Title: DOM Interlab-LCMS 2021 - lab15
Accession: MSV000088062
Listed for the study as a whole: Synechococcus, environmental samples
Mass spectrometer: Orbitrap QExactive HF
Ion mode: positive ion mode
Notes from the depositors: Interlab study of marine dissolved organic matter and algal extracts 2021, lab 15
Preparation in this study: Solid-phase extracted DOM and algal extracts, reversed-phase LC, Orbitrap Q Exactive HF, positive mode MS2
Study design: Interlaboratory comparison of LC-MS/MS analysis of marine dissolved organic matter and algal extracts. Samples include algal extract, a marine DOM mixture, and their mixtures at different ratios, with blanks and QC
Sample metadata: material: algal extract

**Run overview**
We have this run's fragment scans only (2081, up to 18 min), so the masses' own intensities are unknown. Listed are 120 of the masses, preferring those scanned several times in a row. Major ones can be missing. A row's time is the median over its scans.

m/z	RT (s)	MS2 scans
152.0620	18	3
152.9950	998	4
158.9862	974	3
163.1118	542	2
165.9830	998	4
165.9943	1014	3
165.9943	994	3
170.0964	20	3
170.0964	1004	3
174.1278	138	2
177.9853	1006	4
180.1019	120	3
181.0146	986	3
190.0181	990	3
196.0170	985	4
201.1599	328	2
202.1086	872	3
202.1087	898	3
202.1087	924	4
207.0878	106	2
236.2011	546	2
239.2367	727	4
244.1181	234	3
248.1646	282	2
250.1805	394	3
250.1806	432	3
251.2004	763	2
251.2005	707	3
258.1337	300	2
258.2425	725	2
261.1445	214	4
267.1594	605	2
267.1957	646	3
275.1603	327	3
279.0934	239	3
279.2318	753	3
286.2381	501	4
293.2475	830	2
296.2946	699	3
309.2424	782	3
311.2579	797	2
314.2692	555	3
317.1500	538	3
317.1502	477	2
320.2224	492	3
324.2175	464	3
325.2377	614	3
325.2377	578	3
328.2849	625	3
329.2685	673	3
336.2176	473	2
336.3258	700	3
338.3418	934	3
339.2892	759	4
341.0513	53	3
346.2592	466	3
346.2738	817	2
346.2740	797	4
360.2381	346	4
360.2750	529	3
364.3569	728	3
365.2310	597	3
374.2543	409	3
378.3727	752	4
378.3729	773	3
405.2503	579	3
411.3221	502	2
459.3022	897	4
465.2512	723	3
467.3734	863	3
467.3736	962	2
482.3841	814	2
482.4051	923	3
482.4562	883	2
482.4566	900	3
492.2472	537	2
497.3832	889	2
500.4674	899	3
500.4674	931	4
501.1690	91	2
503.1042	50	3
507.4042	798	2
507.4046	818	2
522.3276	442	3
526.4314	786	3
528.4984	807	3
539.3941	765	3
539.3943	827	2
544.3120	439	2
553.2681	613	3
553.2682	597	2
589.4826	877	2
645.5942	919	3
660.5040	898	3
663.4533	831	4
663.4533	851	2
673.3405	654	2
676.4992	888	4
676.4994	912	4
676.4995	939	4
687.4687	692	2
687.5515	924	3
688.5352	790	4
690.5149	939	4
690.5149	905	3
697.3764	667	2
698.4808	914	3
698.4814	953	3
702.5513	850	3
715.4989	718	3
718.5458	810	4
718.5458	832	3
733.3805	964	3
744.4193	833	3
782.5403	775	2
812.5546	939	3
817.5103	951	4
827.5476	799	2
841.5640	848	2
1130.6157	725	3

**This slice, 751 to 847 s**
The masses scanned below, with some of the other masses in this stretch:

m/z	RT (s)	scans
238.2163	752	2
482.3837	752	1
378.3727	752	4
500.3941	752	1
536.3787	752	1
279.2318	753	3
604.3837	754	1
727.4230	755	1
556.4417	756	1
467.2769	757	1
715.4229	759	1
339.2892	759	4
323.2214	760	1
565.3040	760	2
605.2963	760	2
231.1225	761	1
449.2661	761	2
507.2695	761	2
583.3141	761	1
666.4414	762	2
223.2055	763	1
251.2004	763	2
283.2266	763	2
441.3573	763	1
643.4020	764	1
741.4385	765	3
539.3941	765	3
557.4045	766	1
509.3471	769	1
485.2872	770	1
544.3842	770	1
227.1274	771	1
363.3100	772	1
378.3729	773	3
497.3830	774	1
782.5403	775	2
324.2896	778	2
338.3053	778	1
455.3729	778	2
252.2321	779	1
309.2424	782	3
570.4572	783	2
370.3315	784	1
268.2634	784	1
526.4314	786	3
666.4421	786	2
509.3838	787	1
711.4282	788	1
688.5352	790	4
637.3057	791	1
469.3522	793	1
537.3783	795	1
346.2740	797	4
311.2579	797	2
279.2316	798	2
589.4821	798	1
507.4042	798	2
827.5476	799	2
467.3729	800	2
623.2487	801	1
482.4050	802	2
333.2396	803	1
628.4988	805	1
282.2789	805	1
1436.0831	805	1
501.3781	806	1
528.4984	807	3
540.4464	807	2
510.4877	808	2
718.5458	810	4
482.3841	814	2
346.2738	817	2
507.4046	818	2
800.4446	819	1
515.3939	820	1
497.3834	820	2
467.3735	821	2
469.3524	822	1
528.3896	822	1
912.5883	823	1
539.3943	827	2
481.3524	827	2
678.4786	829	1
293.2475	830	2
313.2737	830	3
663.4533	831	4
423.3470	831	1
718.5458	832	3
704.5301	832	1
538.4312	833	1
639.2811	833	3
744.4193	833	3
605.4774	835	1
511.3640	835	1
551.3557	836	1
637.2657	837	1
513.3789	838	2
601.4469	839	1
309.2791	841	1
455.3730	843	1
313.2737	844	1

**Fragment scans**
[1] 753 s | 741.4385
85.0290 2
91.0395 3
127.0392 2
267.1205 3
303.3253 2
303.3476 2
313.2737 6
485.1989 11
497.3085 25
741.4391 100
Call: Likely formula C37H66O13 ([M+Na]+, ion C37H66NaO13+). (p = 0.80).
Peak formulas, by exact mass: m/z 85.0290 C4H5O2+ | m/z 91.0395 C3H7O3+ | m/z 127.0392 C6H7O3+ | m/z 267.1205 C12H20NaO5+ | m/z 313.2737 C19H37O3+ | m/z 485.1989 C21H34NaO11+ | m/z 497.3085 C25H46NaO8+ | m/z 741.4391 C37H66NaO13+ precursor

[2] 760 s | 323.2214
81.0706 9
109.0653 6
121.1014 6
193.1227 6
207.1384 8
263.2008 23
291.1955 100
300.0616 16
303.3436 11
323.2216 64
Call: The ion is C19H31O4+. (p = 1.00).
Peak formulas, by exact mass: m/z 81.0706 C6H9+ | m/z 109.0653 C7H9O+ | m/z 121.1014 C9H13+ | m/z 193.1227 C12H17O2+ | m/z 207.1384 C13H19O2+ | m/z 263.2008 C17H27O2+ (loss of C2H4O2) | m/z 291.1955 C18H27O3+ (loss of CH4O) | m/z 323.2216 C19H31O4+ precursor

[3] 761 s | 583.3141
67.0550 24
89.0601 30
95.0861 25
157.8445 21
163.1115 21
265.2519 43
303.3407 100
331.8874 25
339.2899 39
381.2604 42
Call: Best ion formula, uncertain: C27H51O11S+.

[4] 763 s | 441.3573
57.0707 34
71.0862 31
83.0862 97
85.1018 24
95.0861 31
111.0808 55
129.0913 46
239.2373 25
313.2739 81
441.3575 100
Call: Formula candidates: C26H49O5+ 0.90. The first would be C26H48O5 as [M+H]+. Assuming C26H49O5+: assigned ions: 313.2739 C19H37O3+, 239.2373 C16H31O+, 129.0913 C7H13O2+, 111.0808 C7H11O+, 95.0861 C7H11+, 85.1018 C6H13+, 83.0862 C6H11+, 71.0862 C5H11+, 57.0707 C4H9+. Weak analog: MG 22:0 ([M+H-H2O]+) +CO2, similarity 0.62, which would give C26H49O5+.

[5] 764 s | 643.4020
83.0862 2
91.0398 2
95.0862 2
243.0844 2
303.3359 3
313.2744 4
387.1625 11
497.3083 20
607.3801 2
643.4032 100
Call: By mass alone: 95.0862 C7H11+, 83.0862 C6H11+. Formula candidates: C32H60NaO11+ 0.12.

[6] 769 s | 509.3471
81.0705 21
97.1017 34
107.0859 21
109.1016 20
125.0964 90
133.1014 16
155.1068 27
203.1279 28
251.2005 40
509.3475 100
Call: Best ion formula, uncertain: C29H49O7+. (p = 0.61).
Peak formulas, by exact mass: m/z 81.0705 C6H9+ | m/z 97.1017 C7H13+ | m/z 107.0859 C8H11+ | m/z 109.1016 C8H13+ | m/z 125.0964 C8H13O+ | m/z 133.1014 C10H13+ | m/z 155.1068 C9H15O2+ | m/z 203.1279 C10H19O4+ | m/z 251.2005 C16H27O2+ | m/z 509.3475 C29H49O7+ precursor

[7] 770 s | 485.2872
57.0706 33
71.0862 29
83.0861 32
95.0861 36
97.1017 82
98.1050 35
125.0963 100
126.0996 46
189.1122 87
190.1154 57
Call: By mass alone: 125.0963 C8H13O+, 97.1017 C7H13+, 95.0861 C7H11+, 83.0861 C6H11+, 71.0862 C5H11+.

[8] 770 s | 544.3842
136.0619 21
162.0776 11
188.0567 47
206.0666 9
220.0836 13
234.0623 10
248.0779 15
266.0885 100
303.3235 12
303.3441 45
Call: By mass alone: 162.0776 C7H8N5+, 136.0619 C5H6N5+. Possible markers: 136.0619 (protonated adenine).

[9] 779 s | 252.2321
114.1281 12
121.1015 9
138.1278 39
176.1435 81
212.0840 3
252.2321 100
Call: Best ion formula, uncertain: C16H30NO+.

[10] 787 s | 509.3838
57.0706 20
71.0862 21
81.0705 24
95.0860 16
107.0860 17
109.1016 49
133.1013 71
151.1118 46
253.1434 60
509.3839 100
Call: Likely formula C30H52O6 ([M+H]+, ion C30H53O6+). (p = 0.81).
Peak formulas, by exact mass: m/z 57.0706 C4H9+ | m/z 71.0862 C5H11+ | m/z 81.0705 C6H9+ | m/z 95.0860 C7H11+ | m/z 107.0860 C8H11+ | m/z 109.1016 C8H13+ | m/z 133.1013 C10H13+ | m/z 151.1118 C10H15O+ | m/z 253.1434 C14H21O4+ | m/z 509.3839 C30H53O6+ precursor

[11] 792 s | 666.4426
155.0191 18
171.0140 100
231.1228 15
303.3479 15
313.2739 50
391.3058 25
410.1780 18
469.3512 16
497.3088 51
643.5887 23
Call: Not annotated.

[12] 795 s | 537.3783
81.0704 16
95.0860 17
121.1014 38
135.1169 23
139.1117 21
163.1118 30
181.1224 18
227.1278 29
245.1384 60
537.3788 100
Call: Best ion formula, uncertain: C31H53O7+. (p = 0.82).
Peak formulas, by exact mass: m/z 81.0704 C6H9+ | m/z 95.0860 C7H11+ | m/z 121.1014 C9H13+ | m/z 135.1169 C10H15+ | m/z 139.1117 C9H15O+ | m/z 163.1118 C11H15O+ | m/z 181.1224 C11H17O2+ | m/z 227.1278 C12H19O4+ | m/z 245.1384 C12H21O5+ | m/z 537.3788 C31H53O7+ precursor

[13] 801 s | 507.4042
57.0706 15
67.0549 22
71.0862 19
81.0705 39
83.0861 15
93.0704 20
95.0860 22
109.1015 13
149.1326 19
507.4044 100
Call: Best ion formula, uncertain: C31H55O5+.
Peak formulas, by exact mass: m/z 57.0706 C4H9+ | m/z 67.0549 C5H7+ | m/z 71.0862 C5H11+ | m/z 81.0705 C6H9+ | m/z 83.0861 C6H11+ | m/z 93.0704 C7H9+ | m/z 95.0860 C7H11+ | m/z 109.1015 C8H13+ | m/z 149.1326 C11H17+ | m/z 507.4044 C31H55O5+ precursor

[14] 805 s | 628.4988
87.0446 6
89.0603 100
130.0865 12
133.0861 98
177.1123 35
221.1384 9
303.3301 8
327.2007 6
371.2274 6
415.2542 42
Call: Likely formula C32H66O10 ([M+NH4]+, ion C32H70NO10+). (p = 0.90). Class: Organooxygen compounds.
Peak formulas, by exact mass: m/z 87.0446 C4H7O2+ | m/z 89.0603 C4H9O2+ | m/z 133.0861 C6H13O3+ | m/z 177.1123 C8H17O4+ | m/z 221.1384 C10H21O5+ | m/z 371.2274 C16H35O9+ | m/z 415.2542 C18H39O10+
Structure candidates for C32H66O10 [M+NH4]+, most likely first: CCCCCCCCCCCCCCOCCOCCOCCOCCOCCOCCOCCOCCOCCO, p=50% | not listed, p=50%

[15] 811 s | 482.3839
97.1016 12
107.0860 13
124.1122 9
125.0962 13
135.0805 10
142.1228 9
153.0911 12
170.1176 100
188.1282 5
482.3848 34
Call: The ion is best explained as C28H52NO5+.
Peak formulas, by exact mass: m/z 97.1016 C7H13+ | m/z 107.0860 C8H11+ | m/z 124.1122 C8H14N+ | m/z 125.0962 C8H13O+ | m/z 135.0805 C9H11O+ | m/z 142.1228 C8H16NO+ | m/z 153.0911 C9H13O2+ | m/z 170.1176 C9H16NO2+ | m/z 188.1282 C9H18NO3+ | m/z 482.3848 C28H52NO5+ precursor

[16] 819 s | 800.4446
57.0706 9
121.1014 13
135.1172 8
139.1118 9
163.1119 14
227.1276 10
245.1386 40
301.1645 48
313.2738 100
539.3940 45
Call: A weak lead: SQDG 28:2;O3, C37H66O15S, [M+NH4]+. (p = 0.73).
Peak formulas, by exact mass: m/z 57.0706 C4H9+ | m/z 121.1014 C9H13+ | m/z 135.1172 C10H15+ | m/z 139.1118 C9H15O+ | m/z 163.1119 C11H15O+ | m/z 227.1276 C12H19O4+ | m/z 245.1386 C12H21O5+ | m/z 301.1645 C15H25O6+ | m/z 313.2738 C19H37O3+

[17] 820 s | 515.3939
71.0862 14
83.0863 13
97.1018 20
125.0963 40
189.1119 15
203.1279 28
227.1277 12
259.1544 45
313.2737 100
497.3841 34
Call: Likely formula C29H54O7 ([M+H]+, ion C29H55O7+). (p = 0.99).
Peak formulas, by exact mass: m/z 71.0862 C5H11+ | m/z 83.0863 C6H11+ | m/z 97.1018 C7H13+ | m/z 125.0963 C8H13O+ | m/z 189.1119 C9H17O4+ | m/z 203.1279 C10H19O4+ | m/z 227.1277 C12H19O4+ | m/z 259.1544 C13H23O5+ | m/z 313.2737 C19H37O3+ | m/z 497.3841 C29H53O6+ (loss of H2O)
Structure candidates for C29H54O7 [M+H]+, most likely first: CCCCCCCCCCCCCCCC(=O)OCC(CO)OC(=O)CCCCCCCC(=O)OC (in silico), p=6% | CCCCCCCCCCCCCCCC(=O)OC(CO)COC(=O)CCCCCCCC(=O)OC (in silico), p=5% | not listed, p=89%

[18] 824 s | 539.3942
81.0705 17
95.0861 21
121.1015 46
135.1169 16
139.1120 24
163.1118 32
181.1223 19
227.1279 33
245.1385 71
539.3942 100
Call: Best ion formula, uncertain: C31H55O7+. (p = 0.67).
Peak formulas, by exact mass: m/z 81.0705 C6H9+ | m/z 95.0861 C7H11+ | m/z 121.1015 C9H13+ | m/z 135.1169 C10H15+ | m/z 139.1120 C9H15O+ | m/z 163.1118 C11H15O+ | m/z 181.1223 C11H17O2+ | m/z 227.1279 C12H19O4+ | m/z 245.1385 C12H21O5+ | m/z 539.3942 C31H55O7+ precursor

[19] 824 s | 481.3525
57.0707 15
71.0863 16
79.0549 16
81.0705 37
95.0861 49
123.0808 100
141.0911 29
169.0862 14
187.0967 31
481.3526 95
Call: Best ion formula, uncertain: C28H49O6+. (p = 0.55).
Peak formulas, by exact mass: m/z 57.0707 C4H9+ | m/z 71.0863 C5H11+ | m/z 79.0549 C6H7+ | m/z 81.0705 C6H9+ | m/z 95.0861 C7H11+ | m/z 123.0808 C8H11O+ | m/z 141.0911 C8H13O2+ | m/z 169.0862 C9H13O3+ | m/z 187.0967 C9H15O4+ | m/z 481.3526 C28H49O6+ precursor

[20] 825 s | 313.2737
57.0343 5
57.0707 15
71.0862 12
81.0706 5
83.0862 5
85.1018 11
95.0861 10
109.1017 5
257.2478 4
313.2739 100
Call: Likely the lipid MG 16:0 (C19H38O4, [M+H-H2O]+). (p = 0.84).
Peak formulas, by exact mass: m/z 57.0343 C3H5O+ | m/z 57.0707 C4H9+ | m/z 71.0862 C5H11+ | m/z 81.0706 C6H9+ | m/z 83.0862 C6H11+ | m/z 85.1018 C6H13+ | m/z 95.0861 C7H11+ | m/z 109.1017 C8H13+ | m/z 257.2478 C16H33O2+ (loss of C3H4O) | m/z 313.2739 C19H37O3+ precursor

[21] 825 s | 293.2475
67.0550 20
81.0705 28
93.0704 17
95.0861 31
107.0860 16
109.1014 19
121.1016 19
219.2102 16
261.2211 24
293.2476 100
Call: A weak lead: FA 18:3 methyl ester, C19H32O2, [M+H]+. (p = 0.80).
Peak formulas, by exact mass: m/z 67.0550 C5H7+ | m/z 81.0705 C6H9+ | m/z 93.0704 C7H9+ | m/z 95.0861 C7H11+ | m/z 107.0860 C8H11+ | m/z 109.1014 C8H13+ | m/z 121.1016 C9H13+ | m/z 219.2102 C16H27+ (loss of C3H6O2) | m/z 261.2211 C18H29O+ (loss of CH4O) | m/z 293.2476 C19H33O2+ precursor

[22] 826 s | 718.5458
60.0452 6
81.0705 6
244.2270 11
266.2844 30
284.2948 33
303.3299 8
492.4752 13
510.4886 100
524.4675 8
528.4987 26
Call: Likely formula C39H75NO10 ([M+H]+, ion C39H76NO10+). (p = 0.92). Class: Sphingolipids.
Peak formulas, by exact mass: m/z 60.0452 C2H6NO+ | m/z 81.0705 C6H9+ | m/z 244.2270 C14H30NO2+ | m/z 266.2844 C18H36N+ | m/z 284.2948 C18H38NO+ | m/z 510.4886 C32H64NO3+ | m/z 524.4675 C32H62NO4+ | m/z 528.4987 C32H66NO4+
Structure candidates for C39H75NO10 [M+H]+, most likely first: CCCCCCCCCCCCCCCC(O)C(COC1OC(C(=O)OC)C(O)C(O)C1O)NC(=O)C(O)CCCCCCCCCCCC, p=16% | not listed, p=84%

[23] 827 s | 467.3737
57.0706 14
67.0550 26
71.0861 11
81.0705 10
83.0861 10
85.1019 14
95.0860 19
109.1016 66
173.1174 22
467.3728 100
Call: Best ion formula, uncertain: C28H51O5+. (p = 0.81).
Peak formulas, by exact mass: m/z 57.0706 C4H9+ | m/z 67.0550 C5H7+ | m/z 71.0861 C5H11+ | m/z 81.0705 C6H9+ | m/z 83.0861 C6H11+ | m/z 85.1019 C6H13+ | m/z 95.0860 C7H11+ | m/z 109.1016 C8H13+ | m/z 173.1174 C9H17O3+ | m/z 467.3728 C28H51O5+ precursor

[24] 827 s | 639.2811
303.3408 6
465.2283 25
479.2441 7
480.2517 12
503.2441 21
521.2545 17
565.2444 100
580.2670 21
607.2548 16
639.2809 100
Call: Best ion formula, uncertain: C36H39N4O7+. (p = 0.61).
Peak formulas, by exact mass: m/z 565.2444 C33H33N4O5+ (loss of C3H6O2) | m/z 607.2548 C35H35N4O6+ (loss of CH4O) | m/z 639.2809 C36H39N4O7+ precursor

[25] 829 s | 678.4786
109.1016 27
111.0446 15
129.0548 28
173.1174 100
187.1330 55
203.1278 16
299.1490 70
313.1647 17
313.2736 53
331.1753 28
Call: Formula candidates: C35H68NO11+ 0.61. Assuming C35H68NO11+: assigned product ions: 331.1753 C16H27O7+, 313.2736 C19H37O3+, 313.1647 C16H25O6+, 299.1490 C15H23O6+, 203.1278 C10H19O4+, 187.1330 C10H19O3+, 173.1174 C9H17O3+, 129.0548 C6H9O3+, 111.0446 C6H7O2+, 109.1016 C8H13+.

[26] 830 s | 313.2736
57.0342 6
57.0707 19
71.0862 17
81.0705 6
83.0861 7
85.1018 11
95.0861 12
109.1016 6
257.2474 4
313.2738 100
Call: Likely the lipid MG 16:0 (C19H38O4, [M+H-H2O]+). (p = 0.84).
Peak formulas, by exact mass: m/z 57.0342 C3H5O+ | m/z 57.0707 C4H9+ | m/z 71.0862 C5H11+ | m/z 81.0705 C6H9+ | m/z 83.0861 C6H11+ | m/z 85.1018 C6H13+ | m/z 95.0861 C7H11+ | m/z 109.1016 C8H13+ | m/z 257.2474 C16H33O2+ (loss of C3H4O) | m/z 313.2738 C19H37O3+ precursor

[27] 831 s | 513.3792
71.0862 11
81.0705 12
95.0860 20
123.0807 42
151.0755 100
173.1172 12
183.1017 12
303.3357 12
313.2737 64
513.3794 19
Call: C29H53O7+ fits the precursor's mass; [M+H]+ of C29H52O7. Structure not assigned.
Peak formulas, by exact mass: m/z 71.0862 C5H11+ | m/z 81.0705 C6H9+ | m/z 95.0860 C7H11+ | m/z 123.0807 C8H11O+ | m/z 151.0755 C9H11O2+ | m/z 173.1172 C9H17O3+ | m/z 183.1017 C10H15O3+ | m/z 313.2737 C19H37O3+ | m/z 513.3794 C29H53O7+ precursor

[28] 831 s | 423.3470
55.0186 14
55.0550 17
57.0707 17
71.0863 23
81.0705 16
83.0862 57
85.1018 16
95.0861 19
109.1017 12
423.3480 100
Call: The ion is C26H47O4+. (p = 0.94).
Peak formulas, by exact mass: m/z 55.0186 C3H3O+ | m/z 55.0550 C4H7+ | m/z 57.0707 C4H9+ | m/z 71.0863 C5H11+ | m/z 81.0705 C6H9+ | m/z 83.0862 C6H11+ | m/z 85.1018 C6H13+ | m/z 95.0861 C7H11+ | m/z 109.1017 C8H13+ | m/z 423.3480 C26H47O4+ precursor

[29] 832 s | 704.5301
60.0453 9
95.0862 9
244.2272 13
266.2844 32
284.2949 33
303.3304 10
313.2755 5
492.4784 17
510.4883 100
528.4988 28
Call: Tentatively Alpha-Galactouronosylceramide II, CCCCCCCCCCCCCCCC(O)C(COC1OC(C(=O)O)C(O)C(O)C1O)NC(=O)C(O)CCCCCCCCCCCC or a related isomer (C38H73NO10, [M+H]+). (p = 0.67). Class: Sphingolipids.
Peak formulas, by exact mass: m/z 60.0453 C2H6NO+ | m/z 95.0862 C7H11+ | m/z 244.2272 C14H30NO2+ | m/z 266.2844 C18H36N+ | m/z 284.2949 C18H38NO+ | m/z 313.2755 C19H37O3+ | m/z 492.4784 C32H62NO2+ | m/z 510.4883 C32H64NO3+ | m/z 528.4988 C32H66NO4+

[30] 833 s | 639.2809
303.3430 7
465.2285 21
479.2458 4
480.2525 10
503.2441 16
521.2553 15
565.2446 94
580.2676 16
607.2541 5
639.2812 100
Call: Best ion formula, uncertain: C36H39N4O7+. (p = 0.61).
Peak formulas, by exact mass: m/z 479.2458 C30H31N4O2+ | m/z 565.2446 C33H33N4O5+ (loss of C3H6O2) | m/z 580.2676 C34H36N4O5+• | m/z 639.2812 C36H39N4O7+ precursor

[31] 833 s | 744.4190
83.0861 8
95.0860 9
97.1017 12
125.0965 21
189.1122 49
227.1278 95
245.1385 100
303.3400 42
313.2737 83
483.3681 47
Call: A weak lead: SQDG 25:1;O2, C34H62O14S, [M+NH4]+. (p = 0.87).
Peak formulas, by exact mass: m/z 83.0861 C6H11+ | m/z 95.0860 C7H11+ | m/z 97.1017 C7H13+ | m/z 125.0965 C8H13O+ | m/z 189.1122 C9H17O4+ | m/z 227.1278 C12H19O4+ | m/z 245.1385 C12H21O5+ | m/z 313.2737 C19H37O3+

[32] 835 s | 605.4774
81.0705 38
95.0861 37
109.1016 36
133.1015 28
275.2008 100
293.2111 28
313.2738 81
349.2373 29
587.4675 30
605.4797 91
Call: The ion is C37H65O6+. (p = 0.94).
Peak formulas, by exact mass: m/z 81.0705 C6H9+ | m/z 95.0861 C7H11+ | m/z 109.1016 C8H13+ | m/z 133.1015 C10H13+ | m/z 275.2008 C18H27O2+ | m/z 293.2111 C18H29O3+ | m/z 313.2738 C19H37O3+ | m/z 349.2373 C21H33O4+ | m/z 587.4675 C37H63O5+ (loss of H2O) | m/z 605.4797 C37H65O6+ precursor

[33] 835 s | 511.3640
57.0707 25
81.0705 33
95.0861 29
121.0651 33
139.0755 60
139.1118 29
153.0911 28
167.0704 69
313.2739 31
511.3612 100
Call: By mass alone: 139.1118 C9H15O+, 121.0651 C8H9O+, 95.0861 C7H11+, 81.0705 C6H9+. Formula candidates: C29H51O7+ 0.36.

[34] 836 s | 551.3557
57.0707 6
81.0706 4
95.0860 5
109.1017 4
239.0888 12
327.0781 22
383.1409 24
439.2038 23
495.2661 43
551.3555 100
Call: By mass alone: 109.1017 C8H13+, 95.0860 C7H11+, 81.0706 C6H9+.

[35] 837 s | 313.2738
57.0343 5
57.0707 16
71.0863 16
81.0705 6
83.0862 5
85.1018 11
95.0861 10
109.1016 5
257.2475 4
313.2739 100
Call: Likely the lipid MG 16:0 (C19H38O4, [M+H-H2O]+). (p = 0.84).
Peak formulas, by exact mass: m/z 57.0343 C3H5O+ | m/z 57.0707 C4H9+ | m/z 71.0863 C5H11+ | m/z 81.0705 C6H9+ | m/z 83.0862 C6H11+ | m/z 85.1018 C6H13+ | m/z 95.0861 C7H11+ | m/z 109.1016 C8H13+ | m/z 257.2475 C16H33O2+ (loss of C3H4O) | m/z 313.2739 C19H37O3+ precursor

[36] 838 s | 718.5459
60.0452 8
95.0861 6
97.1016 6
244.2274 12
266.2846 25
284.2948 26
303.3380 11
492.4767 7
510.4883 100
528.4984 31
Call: Likely formula C39H75NO10 ([M+H]+, ion C39H76NO10+). (p = 0.91).
Peak formulas, by exact mass: m/z 60.0452 C2H6NO+ | m/z 95.0861 C7H11+ | m/z 97.1016 C7H13+ | m/z 244.2274 C14H30NO2+ | m/z 266.2846 C18H36N+ | m/z 284.2948 C18H38NO+ | m/z 510.4883 C32H64NO3+ | m/z 528.4984 C32H66NO4+
Structure candidates for C39H75NO10 [M+H]+, most likely first: CCCCCCCCCCCCCCCC(O)C(COC1OC(C(=O)OC)C(O)C(O)C1O)NC(=O)C(O)CCCCCCCCCCCC, p=16% | not listed, p=84%

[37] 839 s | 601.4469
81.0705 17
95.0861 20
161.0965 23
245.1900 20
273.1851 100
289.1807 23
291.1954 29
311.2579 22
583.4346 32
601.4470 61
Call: The ion is C37H61O6+. (p = 0.94).
Peak formulas, by exact mass: m/z 81.0705 C6H9+ | m/z 95.0861 C7H11+ | m/z 161.0965 C11H13O+ | m/z 245.1900 C17H25O+ | m/z 273.1851 C18H25O2+ | m/z 289.1807 C18H25O3+ | m/z 291.1954 C18H27O3+ | m/z 311.2579 C19H35O3+ | m/z 601.4470 C37H61O6+ precursor

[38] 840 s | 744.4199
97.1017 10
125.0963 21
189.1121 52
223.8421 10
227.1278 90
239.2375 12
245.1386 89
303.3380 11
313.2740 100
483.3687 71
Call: A weak lead: SQDG 25:1;O2, C34H62O14S, [M+NH4]+. (p = 0.87).
Peak formulas, by exact mass: m/z 97.1017 C7H13+ | m/z 125.0963 C8H13O+ | m/z 189.1121 C9H17O4+ | m/z 227.1278 C12H19O4+ | m/z 239.2375 C16H31O+ | m/z 245.1386 C12H21O5+ | m/z 313.2740 C19H37O3+ | m/z 483.3687 C28H51O6+

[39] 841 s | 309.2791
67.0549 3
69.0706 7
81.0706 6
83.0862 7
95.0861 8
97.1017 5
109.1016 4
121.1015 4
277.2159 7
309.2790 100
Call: The ion is C20H37O2+. (p = 1.00). Class: Fatty Acyls. Possibly formed in the source.
Peak formulas, by exact mass: m/z 67.0549 C5H7+ | m/z 69.0706 C5H9+ | m/z 81.0706 C6H9+ | m/z 83.0862 C6H11+ | m/z 95.0861 C7H11+ | m/z 97.1017 C7H13+ | m/z 109.1016 C8H13+ | m/z 121.1015 C9H13+ | m/z 309.2790 C20H37O2+ precursor

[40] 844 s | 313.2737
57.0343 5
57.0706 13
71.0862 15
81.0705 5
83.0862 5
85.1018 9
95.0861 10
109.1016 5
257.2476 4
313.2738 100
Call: Likely the lipid MG 16:0 (C19H38O4, [M+H-H2O]+). (p = 0.84).
Peak formulas, by exact mass: m/z 57.0343 C3H5O+ | m/z 57.0706 C4H9+ | m/z 71.0862 C5H11+ | m/z 81.0705 C6H9+ | m/z 83.0862 C6H11+ | m/z 85.1018 C6H13+ | m/z 95.0861 C7H11+ | m/z 109.1016 C8H13+ | m/z 257.2476 C16H33O2+ (loss of C3H4O) | m/z 313.2738 C19H37O3+ precursor

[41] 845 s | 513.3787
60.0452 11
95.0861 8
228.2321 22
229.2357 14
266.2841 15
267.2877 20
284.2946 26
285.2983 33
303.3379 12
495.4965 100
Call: By mass alone: 95.0861 C7H11+.

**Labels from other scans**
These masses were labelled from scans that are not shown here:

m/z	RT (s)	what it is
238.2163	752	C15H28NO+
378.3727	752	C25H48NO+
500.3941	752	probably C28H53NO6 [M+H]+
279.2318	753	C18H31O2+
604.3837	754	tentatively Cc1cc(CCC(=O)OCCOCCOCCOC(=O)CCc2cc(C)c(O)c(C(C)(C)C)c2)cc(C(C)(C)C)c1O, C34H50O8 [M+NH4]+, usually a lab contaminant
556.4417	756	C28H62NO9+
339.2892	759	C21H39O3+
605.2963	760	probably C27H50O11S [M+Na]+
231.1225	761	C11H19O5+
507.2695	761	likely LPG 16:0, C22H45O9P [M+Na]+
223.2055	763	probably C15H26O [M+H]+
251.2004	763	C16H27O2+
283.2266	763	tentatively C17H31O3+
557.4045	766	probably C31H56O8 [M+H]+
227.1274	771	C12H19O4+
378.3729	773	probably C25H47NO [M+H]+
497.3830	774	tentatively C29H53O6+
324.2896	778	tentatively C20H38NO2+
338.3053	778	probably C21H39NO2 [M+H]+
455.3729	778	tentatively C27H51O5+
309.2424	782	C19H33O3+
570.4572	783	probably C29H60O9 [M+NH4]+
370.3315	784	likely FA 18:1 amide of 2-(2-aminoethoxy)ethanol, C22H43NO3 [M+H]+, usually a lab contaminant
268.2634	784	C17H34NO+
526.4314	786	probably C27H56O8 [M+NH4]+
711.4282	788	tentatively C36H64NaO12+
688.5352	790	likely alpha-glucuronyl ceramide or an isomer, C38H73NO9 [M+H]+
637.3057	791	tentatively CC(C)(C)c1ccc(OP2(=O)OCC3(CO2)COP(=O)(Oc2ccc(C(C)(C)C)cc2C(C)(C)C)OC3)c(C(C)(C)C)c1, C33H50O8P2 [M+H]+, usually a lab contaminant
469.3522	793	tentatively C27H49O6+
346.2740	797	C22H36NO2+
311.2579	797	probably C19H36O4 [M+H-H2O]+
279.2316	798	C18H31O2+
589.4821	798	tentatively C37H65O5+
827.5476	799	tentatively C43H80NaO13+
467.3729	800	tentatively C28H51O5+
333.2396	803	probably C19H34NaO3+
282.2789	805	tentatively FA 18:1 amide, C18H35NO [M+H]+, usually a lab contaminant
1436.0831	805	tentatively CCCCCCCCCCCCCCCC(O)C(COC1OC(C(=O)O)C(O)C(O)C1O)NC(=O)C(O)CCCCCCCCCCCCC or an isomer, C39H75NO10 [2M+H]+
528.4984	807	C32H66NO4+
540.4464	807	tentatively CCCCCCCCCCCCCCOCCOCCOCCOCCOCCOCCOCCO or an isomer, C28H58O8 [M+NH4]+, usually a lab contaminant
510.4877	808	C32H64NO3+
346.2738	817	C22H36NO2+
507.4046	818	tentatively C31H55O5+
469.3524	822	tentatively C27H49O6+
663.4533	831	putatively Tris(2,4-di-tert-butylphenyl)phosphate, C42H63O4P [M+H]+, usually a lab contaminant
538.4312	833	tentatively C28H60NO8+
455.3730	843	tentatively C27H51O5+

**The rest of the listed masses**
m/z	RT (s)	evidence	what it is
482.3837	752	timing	probably [M+H-H2O]+ of the molecule that gives 500.3941 (C28H53NO6)
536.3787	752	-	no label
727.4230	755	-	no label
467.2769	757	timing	probably [M+H-H2O]+ of the molecule that gives 507.2695 (likely LPG 16:0)
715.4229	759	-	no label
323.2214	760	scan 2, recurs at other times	C19H31O4+ (perhaps background, or a peak's tail)
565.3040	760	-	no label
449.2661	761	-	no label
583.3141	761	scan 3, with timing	probably [M+H]+ of the molecule that gives 605.2963 (C27H50O11S)
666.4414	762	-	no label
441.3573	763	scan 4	no label
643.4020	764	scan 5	no label
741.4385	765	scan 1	probably C37H66O13 [M+Na]+
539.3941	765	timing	probably [M+H-H2O]+ of the molecule that gives 557.4045 (C31H56O8)
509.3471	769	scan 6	tentatively C29H49O7+
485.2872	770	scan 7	no label
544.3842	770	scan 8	no label
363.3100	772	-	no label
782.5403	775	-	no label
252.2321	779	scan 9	tentatively C16H30NO+
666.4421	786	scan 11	no label
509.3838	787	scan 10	probably C30H52O6 [M+H]+
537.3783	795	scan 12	tentatively C31H53O7+
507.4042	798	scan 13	tentatively C31H55O5+
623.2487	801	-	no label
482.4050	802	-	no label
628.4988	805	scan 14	probably C32H66O10 [M+NH4]+
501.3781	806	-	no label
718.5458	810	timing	probably [M+H]+ of the molecule that gives 1436.0831 (C39H75NO10)
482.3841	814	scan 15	C28H52NO5+
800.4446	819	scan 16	tentatively SQDG 28:2;O3, C37H66O15S [M+NH4]+
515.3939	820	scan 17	probably C29H54O7 [M+H]+
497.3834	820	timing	probably [M+H-H2O]+ of the molecule that gives 515.3939 (C29H54O7)
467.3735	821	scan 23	tentatively C28H51O5+
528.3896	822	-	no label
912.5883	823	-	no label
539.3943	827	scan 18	tentatively C31H55O7+
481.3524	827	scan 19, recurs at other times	tentatively C28H49O6+ (perhaps background, or a peak's tail)
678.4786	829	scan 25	no label
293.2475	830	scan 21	tentatively FA 18:3 methyl ester, C19H32O2 [M+H]+
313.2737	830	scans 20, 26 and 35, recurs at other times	likely MG 16:0, C19H38O4 [M+H-H2O]+ (perhaps background, or a peak's tail)
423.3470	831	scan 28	C26H47O4+
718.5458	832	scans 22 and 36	probably C39H75NO10 [M+H]+
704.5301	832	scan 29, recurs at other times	tentatively Alpha-Galactouronosylceramide II or an isomer, C38H73NO10 [M+H]+ (perhaps background, or a peak's tail)
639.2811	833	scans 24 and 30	tentatively C36H39N4O7+
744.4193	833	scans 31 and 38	tentatively SQDG 25:1;O2, C34H62O14S [M+NH4]+
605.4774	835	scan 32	C37H65O6+
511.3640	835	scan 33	no label
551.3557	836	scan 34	no label
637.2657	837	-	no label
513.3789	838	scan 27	probably C29H52O7 [M+H]+
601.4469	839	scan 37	C37H61O6+
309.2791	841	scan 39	C20H37O2+
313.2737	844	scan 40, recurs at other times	likely MG 16:0, C19H38O4 [M+H-H2O]+ (perhaps background, or a peak's tail)

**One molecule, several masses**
- At 752 s, 2 masses probably come from one molecule, C28H53NO6: 500.3941 [M+H]+ and 482.3837 [M+H-H2O]+.
- At 760 s, 2 masses probably come from one molecule, C27H50O11S: 605.2963 [M+Na]+ and 583.3141 [M+H]+.
- At 761 s, 2 masses probably come from one molecule, likely LPG 16:0 (C22H45O9P): 507.2695 [M+Na]+ and 467.2769 [M+H-H2O]+.
- At 766 s, 2 masses probably come from one molecule, C31H56O8: 557.4045 [M+H]+ and 539.3941 [M+H-H2O]+.
- At 805 s, 2 masses probably come from one molecule, tentatively CCCCCCCCCCCCCCCC(O)C(COC1OC(C(=O)O)C(O)C(O)C1O)NC(=O)C(O)CCCCCCCCCCCCC or an isomer (C39H75NO10): 1436.0831 [2M+H]+ and 718.5458 [M+H]+.
- At 820 s, 2 masses probably come from one molecule, C29H54O7: 515.3939 [M+H]+ and 497.3834 [M+H-H2O]+.